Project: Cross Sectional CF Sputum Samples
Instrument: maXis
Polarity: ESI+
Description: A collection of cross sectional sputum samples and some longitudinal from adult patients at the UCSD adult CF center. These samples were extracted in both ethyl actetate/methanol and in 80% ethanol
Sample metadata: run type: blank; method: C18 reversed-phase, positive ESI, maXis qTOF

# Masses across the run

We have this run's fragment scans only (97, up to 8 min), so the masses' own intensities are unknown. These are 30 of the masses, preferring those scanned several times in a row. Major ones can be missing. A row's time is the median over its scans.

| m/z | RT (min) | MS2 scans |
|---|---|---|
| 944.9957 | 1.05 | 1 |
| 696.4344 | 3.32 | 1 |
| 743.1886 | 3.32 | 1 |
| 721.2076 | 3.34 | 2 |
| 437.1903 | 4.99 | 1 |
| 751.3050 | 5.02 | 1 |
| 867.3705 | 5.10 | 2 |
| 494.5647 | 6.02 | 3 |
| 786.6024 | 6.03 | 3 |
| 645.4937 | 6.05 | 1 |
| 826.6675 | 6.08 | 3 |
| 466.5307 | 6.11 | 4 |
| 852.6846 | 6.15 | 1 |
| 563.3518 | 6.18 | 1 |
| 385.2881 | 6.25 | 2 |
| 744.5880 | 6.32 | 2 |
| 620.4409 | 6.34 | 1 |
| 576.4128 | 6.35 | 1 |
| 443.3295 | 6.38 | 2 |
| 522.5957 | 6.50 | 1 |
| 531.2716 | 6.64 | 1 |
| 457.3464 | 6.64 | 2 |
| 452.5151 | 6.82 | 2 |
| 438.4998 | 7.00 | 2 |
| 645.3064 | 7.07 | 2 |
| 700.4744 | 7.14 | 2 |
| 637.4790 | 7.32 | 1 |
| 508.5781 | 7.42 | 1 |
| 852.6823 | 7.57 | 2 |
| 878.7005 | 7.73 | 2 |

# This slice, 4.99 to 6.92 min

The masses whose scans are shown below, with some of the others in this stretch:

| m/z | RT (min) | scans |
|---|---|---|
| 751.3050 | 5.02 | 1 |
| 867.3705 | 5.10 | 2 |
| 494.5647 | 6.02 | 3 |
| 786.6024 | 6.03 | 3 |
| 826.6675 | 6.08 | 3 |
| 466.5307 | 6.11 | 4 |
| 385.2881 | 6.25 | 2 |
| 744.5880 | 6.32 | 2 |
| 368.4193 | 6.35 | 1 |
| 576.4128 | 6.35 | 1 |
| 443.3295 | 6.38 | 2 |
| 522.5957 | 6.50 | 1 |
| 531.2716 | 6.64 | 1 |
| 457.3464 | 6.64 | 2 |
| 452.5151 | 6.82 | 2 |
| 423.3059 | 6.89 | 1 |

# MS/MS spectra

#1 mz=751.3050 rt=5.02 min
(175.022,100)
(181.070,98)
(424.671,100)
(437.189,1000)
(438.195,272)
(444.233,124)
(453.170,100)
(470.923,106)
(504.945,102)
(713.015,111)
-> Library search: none. Candidate ion formulas, none certain: C40H51N2O8S2+ 0.10.

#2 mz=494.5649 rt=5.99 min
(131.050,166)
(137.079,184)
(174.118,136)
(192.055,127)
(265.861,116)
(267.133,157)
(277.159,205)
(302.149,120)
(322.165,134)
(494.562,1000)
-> Tentative composition C34H72N+. Some main peaks are unassigned, so the spectrum may be mixed.

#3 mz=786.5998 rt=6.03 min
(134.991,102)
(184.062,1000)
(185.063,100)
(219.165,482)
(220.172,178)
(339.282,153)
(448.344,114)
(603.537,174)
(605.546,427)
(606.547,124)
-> Tentative composition C44H85NO8P+.
Assigned peaks:
  184.062: C8H10NO4+
  448.344: C27H46NO4+
  603.537: C39H71O4+
  605.546: C39H73O4+

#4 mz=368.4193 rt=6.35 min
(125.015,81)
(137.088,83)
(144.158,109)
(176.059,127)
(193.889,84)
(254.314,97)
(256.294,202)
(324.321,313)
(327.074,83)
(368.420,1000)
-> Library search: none. No confident formula.

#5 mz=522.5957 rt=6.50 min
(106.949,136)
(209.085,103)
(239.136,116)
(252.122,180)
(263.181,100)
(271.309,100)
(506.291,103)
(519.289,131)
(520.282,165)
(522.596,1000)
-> Tentative composition C36H76N+.

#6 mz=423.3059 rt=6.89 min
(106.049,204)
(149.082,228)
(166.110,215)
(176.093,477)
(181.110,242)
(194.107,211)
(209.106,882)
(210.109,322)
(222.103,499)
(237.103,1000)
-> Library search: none. No confident formula. Small ions: 106.049 C3H8NO3+.

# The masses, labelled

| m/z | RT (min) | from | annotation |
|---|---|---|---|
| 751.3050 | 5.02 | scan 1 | unassigned |
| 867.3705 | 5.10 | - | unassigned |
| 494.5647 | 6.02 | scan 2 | tentatively C34H72N+ (the spectrum may be mixed) |
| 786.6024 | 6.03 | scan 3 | tentatively C44H85NO8P+ |
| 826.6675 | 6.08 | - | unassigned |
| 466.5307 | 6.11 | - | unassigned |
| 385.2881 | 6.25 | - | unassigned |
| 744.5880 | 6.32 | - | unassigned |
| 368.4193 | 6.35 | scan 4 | unassigned |
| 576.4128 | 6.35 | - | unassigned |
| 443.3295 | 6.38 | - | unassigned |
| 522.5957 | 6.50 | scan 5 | tentatively C36H76N+ |
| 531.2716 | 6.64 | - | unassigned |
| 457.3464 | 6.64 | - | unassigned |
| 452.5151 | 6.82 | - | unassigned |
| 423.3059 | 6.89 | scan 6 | unassigned |